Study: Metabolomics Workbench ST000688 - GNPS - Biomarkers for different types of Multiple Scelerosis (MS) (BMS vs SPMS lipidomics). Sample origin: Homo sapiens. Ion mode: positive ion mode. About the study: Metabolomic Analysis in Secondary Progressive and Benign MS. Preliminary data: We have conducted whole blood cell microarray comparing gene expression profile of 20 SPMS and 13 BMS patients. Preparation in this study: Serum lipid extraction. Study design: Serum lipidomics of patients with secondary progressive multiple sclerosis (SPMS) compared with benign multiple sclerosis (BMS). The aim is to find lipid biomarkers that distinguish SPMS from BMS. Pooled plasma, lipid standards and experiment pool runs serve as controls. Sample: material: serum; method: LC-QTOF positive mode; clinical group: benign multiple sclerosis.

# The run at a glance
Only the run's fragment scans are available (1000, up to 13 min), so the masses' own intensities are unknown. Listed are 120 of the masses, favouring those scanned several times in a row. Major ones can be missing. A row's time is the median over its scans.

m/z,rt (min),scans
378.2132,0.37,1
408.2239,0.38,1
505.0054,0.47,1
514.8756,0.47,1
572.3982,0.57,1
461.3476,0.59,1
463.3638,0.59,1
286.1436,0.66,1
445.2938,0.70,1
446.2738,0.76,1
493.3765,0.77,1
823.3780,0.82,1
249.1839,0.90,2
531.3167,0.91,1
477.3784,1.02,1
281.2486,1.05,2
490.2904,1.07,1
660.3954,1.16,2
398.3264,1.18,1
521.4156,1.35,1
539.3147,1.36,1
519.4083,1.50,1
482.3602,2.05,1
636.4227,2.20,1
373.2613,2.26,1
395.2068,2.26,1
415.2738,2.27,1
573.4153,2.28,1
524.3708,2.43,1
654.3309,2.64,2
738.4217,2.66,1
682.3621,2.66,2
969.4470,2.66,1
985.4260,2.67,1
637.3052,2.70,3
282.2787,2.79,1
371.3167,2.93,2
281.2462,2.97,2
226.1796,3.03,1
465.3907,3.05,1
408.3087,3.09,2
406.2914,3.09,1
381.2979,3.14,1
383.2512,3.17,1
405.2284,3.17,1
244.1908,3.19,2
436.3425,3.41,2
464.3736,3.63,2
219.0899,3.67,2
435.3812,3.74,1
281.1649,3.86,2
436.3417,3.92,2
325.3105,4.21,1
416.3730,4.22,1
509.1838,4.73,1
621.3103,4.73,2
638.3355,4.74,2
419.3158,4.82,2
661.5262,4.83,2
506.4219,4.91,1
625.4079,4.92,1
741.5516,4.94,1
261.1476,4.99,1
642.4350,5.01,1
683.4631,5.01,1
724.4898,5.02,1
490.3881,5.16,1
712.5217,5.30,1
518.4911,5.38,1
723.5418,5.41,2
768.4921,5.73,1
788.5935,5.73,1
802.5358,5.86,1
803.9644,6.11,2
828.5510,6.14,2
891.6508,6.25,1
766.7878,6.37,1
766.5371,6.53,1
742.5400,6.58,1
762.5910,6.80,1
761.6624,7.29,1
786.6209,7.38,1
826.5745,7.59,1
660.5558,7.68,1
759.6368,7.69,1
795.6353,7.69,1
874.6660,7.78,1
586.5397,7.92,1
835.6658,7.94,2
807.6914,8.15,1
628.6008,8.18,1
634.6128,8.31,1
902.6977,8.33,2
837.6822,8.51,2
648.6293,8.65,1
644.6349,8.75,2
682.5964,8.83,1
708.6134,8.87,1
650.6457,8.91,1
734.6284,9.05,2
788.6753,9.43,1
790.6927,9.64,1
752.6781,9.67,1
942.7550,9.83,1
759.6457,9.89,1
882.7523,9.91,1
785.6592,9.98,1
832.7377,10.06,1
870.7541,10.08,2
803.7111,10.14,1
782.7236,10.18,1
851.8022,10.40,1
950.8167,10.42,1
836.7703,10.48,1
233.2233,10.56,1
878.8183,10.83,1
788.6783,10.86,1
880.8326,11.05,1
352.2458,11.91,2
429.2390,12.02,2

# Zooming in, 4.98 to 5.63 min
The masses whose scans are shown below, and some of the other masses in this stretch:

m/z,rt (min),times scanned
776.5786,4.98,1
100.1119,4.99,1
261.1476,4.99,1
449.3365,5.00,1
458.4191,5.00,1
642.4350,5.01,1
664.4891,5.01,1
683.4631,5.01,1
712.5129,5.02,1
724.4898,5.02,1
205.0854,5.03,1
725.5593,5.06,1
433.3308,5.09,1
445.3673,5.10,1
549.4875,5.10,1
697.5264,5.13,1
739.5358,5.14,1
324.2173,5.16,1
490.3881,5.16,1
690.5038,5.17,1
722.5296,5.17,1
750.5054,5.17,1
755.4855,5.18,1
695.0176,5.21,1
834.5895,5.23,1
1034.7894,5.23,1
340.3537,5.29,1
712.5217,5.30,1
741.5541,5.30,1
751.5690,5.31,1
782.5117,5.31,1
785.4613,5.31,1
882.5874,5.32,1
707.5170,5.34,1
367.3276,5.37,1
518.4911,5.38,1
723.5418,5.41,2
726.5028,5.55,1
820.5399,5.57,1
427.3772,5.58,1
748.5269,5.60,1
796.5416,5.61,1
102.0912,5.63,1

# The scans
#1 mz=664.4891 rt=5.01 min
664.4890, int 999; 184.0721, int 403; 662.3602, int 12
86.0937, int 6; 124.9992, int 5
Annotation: Ion C35H71NO8P+, likely [M+H]+ of C35H70NO8P; structure open. Class: Glycerophospholipids.
Peak assignments: 664.4890: C35H71NO8P+ (precursor) | 184.0721: C5H15NO4P+

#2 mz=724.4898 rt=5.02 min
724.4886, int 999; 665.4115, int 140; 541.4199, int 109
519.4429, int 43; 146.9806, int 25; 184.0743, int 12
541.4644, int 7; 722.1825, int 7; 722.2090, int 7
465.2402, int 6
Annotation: Ion C38H72NNaO8P+, likely [M+Na]+ of C38H72NO8P; structure open. Class: Glycerophospholipids.
Peak assignments: 724.4886: C38H72NNaO8P+ (precursor) | 665.4115: C35H63NaO8P+ | 541.4644: C36H61O3+ | 146.9806: C2H5NaO4P+

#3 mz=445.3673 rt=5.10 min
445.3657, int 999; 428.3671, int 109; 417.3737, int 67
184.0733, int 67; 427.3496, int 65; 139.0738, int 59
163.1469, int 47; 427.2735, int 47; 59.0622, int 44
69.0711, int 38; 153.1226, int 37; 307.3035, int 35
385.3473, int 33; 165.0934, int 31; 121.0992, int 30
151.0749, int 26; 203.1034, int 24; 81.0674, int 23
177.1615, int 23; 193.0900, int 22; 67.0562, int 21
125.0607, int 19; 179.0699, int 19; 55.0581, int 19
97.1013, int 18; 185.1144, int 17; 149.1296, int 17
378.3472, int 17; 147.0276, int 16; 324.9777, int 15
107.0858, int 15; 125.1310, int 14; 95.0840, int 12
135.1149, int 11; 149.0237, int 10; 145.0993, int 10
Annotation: Neutral losses: CO to 417.3737, C2H4O2 to 385.3473. By mass alone: 107.0858 C8H11+, 97.1013 C7H13+.

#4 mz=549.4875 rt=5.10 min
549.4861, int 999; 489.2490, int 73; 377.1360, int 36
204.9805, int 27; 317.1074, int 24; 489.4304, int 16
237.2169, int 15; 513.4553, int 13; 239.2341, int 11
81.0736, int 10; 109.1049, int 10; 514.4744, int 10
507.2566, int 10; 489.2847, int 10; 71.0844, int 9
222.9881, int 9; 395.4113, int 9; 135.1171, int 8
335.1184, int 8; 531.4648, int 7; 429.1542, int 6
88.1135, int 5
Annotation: By mass alone: 135.1171 C10H15+, 71.0844 C5H11+.

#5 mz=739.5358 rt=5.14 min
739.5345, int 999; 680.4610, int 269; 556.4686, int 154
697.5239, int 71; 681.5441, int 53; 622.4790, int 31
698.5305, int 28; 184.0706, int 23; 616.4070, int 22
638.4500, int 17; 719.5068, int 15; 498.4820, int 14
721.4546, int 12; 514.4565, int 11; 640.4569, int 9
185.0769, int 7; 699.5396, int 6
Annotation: Likely the lipid SM 34:2;O3 (C39H77N2O7P, [M+Na]+).
Peak assignments: 739.5345: C39H77N2NaO7P+ (precursor) | 697.5239: C37H75N2NaO6P+ | 680.4610: C36H68NNaO7P+ | 514.4565: C32H61NNaO2+

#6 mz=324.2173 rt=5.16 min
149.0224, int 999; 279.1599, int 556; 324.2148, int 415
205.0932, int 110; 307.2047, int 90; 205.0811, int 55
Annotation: Tentative composition C18H30NO4+. Class: Benzene and substituted derivatives. This scan alone may not settle the call.
Peak assignments: 324.2148: C18H30NO4+ (precursor) | 279.1599: C16H23O4+ | 149.0224: C8H5O3+
Possible structures for C18H26O4 [M+NH4]+ (probability): Dipentyl phthalate, CCCCCOC(=O)c1ccccc1C(=O)OCCCCC 0.28 | other 0.72

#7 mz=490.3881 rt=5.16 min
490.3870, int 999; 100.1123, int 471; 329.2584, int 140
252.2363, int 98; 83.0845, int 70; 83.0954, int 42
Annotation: Tentative composition C30H52NO4+.
Peak assignments: 490.3870: C30H52NO4+ (precursor) | 100.1123: C6H14N+ | 83.0845: C6H11+

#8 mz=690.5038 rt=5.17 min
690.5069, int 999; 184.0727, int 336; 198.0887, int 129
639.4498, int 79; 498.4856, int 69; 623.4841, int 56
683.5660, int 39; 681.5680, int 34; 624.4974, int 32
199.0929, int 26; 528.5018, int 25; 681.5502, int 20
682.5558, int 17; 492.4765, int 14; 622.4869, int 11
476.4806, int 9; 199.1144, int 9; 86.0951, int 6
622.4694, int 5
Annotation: Level 3: PC 29:1 | C37H72NO8P | [M+H]+.
Peak assignments: 690.5069: C37H73NO8P+ (precursor) | 624.4974: C33H71NO7P+ | 498.4856: C31H64NO3+ | 492.4765: C32H62NO2+ | 198.0887: C6H17NO4P+ | 184.0727: C5H15NO4P+

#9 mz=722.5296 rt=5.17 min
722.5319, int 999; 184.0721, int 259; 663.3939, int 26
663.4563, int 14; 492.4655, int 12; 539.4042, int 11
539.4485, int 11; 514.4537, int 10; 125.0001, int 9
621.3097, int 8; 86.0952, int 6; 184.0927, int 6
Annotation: Tentative composition C38H77NO9P+. This scan alone may not settle the call.
Peak assignments: 722.5319: C38H77NO9P+ (precursor) | 663.4563: C35H68O9P+ | 539.4485: C36H59O3+ | 539.4042: C28H60O7P+ | 184.0721: C5H15NO4P+

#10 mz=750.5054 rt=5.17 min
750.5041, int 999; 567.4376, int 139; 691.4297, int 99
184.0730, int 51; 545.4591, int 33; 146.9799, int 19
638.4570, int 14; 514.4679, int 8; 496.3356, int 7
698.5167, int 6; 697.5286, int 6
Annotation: Ion C40H74NNaO8P+, likely [M+Na]+ of C40H74NO8P; structure open. Class: Glycerophospholipids.
Peak assignments: 750.5041: C40H74NNaO8P+ (precursor) | 691.4297: C37H65NaO8P+

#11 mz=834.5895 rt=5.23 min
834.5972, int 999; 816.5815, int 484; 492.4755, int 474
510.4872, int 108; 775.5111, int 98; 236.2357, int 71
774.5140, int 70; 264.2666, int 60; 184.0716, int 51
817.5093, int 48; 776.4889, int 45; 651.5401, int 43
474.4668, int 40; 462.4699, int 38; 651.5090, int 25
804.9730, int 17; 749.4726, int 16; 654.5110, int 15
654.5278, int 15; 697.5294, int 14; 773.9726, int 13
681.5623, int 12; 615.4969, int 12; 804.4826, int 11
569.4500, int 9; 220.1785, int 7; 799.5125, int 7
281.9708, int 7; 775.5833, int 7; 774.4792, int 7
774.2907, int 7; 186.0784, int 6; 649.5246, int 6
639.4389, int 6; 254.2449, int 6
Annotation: Tentatively the lipid Hex2Cer 32:1;O2 (C44H83NO13, [M+H]+).
Peak assignments: 834.5972: C44H84NO13+ (precursor) | 816.5815: C44H82NO12+ | 774.5140: C41H74O13+• | 651.5401: C36H75O9+ | 510.4872: C32H64NO3+ | 492.4755: C32H62NO2+ | 474.4668: C32H60NO+ | 264.2666: C18H34N+ | 236.2357: C16H30N+

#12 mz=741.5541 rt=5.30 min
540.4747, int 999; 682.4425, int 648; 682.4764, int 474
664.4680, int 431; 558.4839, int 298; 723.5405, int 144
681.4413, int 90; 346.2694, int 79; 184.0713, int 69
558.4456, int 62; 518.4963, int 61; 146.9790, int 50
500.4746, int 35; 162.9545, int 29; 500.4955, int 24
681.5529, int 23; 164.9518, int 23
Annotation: Tentatively the lipid SM 36:3;O4 (C41H79N2O8P, [M+H-H2O]+).
Peak assignments: 723.5405: C41H76N2O6P+ | 682.4764: C38H69NO7P+ | 664.4680: C38H67NO6P+ | 540.4747: C36H62NO2+

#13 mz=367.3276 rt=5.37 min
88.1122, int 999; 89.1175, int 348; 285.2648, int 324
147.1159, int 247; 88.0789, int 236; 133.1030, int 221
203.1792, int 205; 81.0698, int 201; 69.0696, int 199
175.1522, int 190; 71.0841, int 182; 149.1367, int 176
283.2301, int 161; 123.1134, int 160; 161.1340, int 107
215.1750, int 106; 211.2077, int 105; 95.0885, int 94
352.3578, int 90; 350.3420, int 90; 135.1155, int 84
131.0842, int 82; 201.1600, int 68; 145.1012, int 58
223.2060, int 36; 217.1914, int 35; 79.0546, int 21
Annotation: By mass alone: 147.1159 C11H15+, 145.1012 C11H13+, 88.1122 C5H14N+, 81.0698 C6H9+, 69.0696 C5H9+.

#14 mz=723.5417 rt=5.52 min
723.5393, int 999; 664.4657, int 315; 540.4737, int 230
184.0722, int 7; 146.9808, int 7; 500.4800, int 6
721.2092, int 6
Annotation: Tentatively the lipid SM 34:2;O2 (C39H77N2O6P, [M+Na]+).
Peak assignments: 723.5393: C39H77N2NaO6P+ (precursor) | 664.4657: C36H68NNaO6P+

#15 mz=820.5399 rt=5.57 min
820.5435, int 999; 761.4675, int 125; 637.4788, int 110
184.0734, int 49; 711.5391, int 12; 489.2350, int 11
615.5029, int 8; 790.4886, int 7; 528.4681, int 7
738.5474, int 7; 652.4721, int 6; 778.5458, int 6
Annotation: Ion C44H80NNaO9P+, likely [M+Na]+ of C44H80NO9P; structure open. This scan alone may not settle the call.
Peak assignments: 820.5435: C44H80NNaO9P+ (precursor) | 761.4675: C41H71NaO9P+ | 489.2350: C25H39NaO6P+

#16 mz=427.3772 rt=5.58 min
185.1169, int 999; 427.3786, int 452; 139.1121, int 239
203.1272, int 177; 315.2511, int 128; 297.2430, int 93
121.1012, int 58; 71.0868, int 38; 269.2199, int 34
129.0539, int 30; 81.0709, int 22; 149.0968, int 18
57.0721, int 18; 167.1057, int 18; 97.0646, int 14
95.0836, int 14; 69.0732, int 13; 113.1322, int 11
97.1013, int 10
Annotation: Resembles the [M+H]+ spectrum of Bis(2-ethylhexyl) nonanedioate (CCCCC(CC)COC(=O)CCCCCCCC(=O)OCC(CC)CCCC, m/z 413.3625); the precursor differs by +CH2. Likely C26H50O4, observed as [M+H]+. The formula is firmer than the structure.
Peak assignments: 427.3786: C26H51O4+ (precursor) | 185.1169: C10H17O3+ | 167.1057: C10H15O2+ | 149.0968: C10H13O+ | 139.1121: C9H15O+ | 129.0539: C6H9O3+ | 121.1012: C9H13+ | 97.1013: C7H13+

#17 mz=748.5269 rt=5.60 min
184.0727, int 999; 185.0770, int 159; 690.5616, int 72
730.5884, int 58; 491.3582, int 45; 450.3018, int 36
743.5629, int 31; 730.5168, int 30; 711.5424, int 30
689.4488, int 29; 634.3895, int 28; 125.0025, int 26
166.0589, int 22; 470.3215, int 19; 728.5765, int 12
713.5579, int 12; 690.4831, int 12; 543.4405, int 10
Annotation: Tentative composition C43H75NO7P+.
Peak assignments: 184.0727: C5H15NO4P+

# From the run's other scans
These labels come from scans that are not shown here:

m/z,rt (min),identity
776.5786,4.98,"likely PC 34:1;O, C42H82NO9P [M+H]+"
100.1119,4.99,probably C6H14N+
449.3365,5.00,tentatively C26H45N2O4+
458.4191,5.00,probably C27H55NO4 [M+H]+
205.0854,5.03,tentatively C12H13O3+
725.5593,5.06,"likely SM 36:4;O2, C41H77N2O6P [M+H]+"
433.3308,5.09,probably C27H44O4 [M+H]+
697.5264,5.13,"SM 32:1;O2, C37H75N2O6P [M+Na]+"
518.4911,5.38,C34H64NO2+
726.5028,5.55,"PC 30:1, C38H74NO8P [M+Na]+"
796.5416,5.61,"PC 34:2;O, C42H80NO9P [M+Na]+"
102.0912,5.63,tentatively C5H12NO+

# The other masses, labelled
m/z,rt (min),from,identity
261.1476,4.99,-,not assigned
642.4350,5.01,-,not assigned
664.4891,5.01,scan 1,probably C35H70NO8P [M+H]+
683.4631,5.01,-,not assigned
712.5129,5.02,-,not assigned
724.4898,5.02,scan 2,probably C38H72NO8P [M+Na]+
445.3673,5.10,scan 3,not assigned
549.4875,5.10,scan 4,not assigned
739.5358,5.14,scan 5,"likely SM 34:2;O3, C39H77N2O7P [M+Na]+"
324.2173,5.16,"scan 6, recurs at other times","tentatively C18H30NO4+ (perhaps background, or a peak's tail)"
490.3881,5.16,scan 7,tentatively C30H52NO4+
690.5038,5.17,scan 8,"PC 29:1, C37H72NO8P [M+H]+"
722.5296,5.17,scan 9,tentatively C38H77NO9P+
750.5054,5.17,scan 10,probably C40H74NO8P [M+Na]+
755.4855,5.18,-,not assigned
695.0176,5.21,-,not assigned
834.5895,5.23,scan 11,"tentatively Hex2Cer 32:1;O2, C44H83NO13 [M+H]+"
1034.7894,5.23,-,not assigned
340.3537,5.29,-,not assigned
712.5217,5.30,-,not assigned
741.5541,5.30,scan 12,"tentatively SM 36:3;O4, C41H79N2O8P [M+H-H2O]+"
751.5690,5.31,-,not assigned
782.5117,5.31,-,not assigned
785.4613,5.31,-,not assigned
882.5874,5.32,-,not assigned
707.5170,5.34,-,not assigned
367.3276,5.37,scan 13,not assigned
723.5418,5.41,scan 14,"tentatively SM 34:2;O2, C39H77N2O6P [M+Na]+"
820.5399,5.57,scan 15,probably C44H80NO9P [M+Na]+
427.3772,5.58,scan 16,probably C26H50O4 [M+H]+
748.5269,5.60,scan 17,tentatively C43H75NO7P+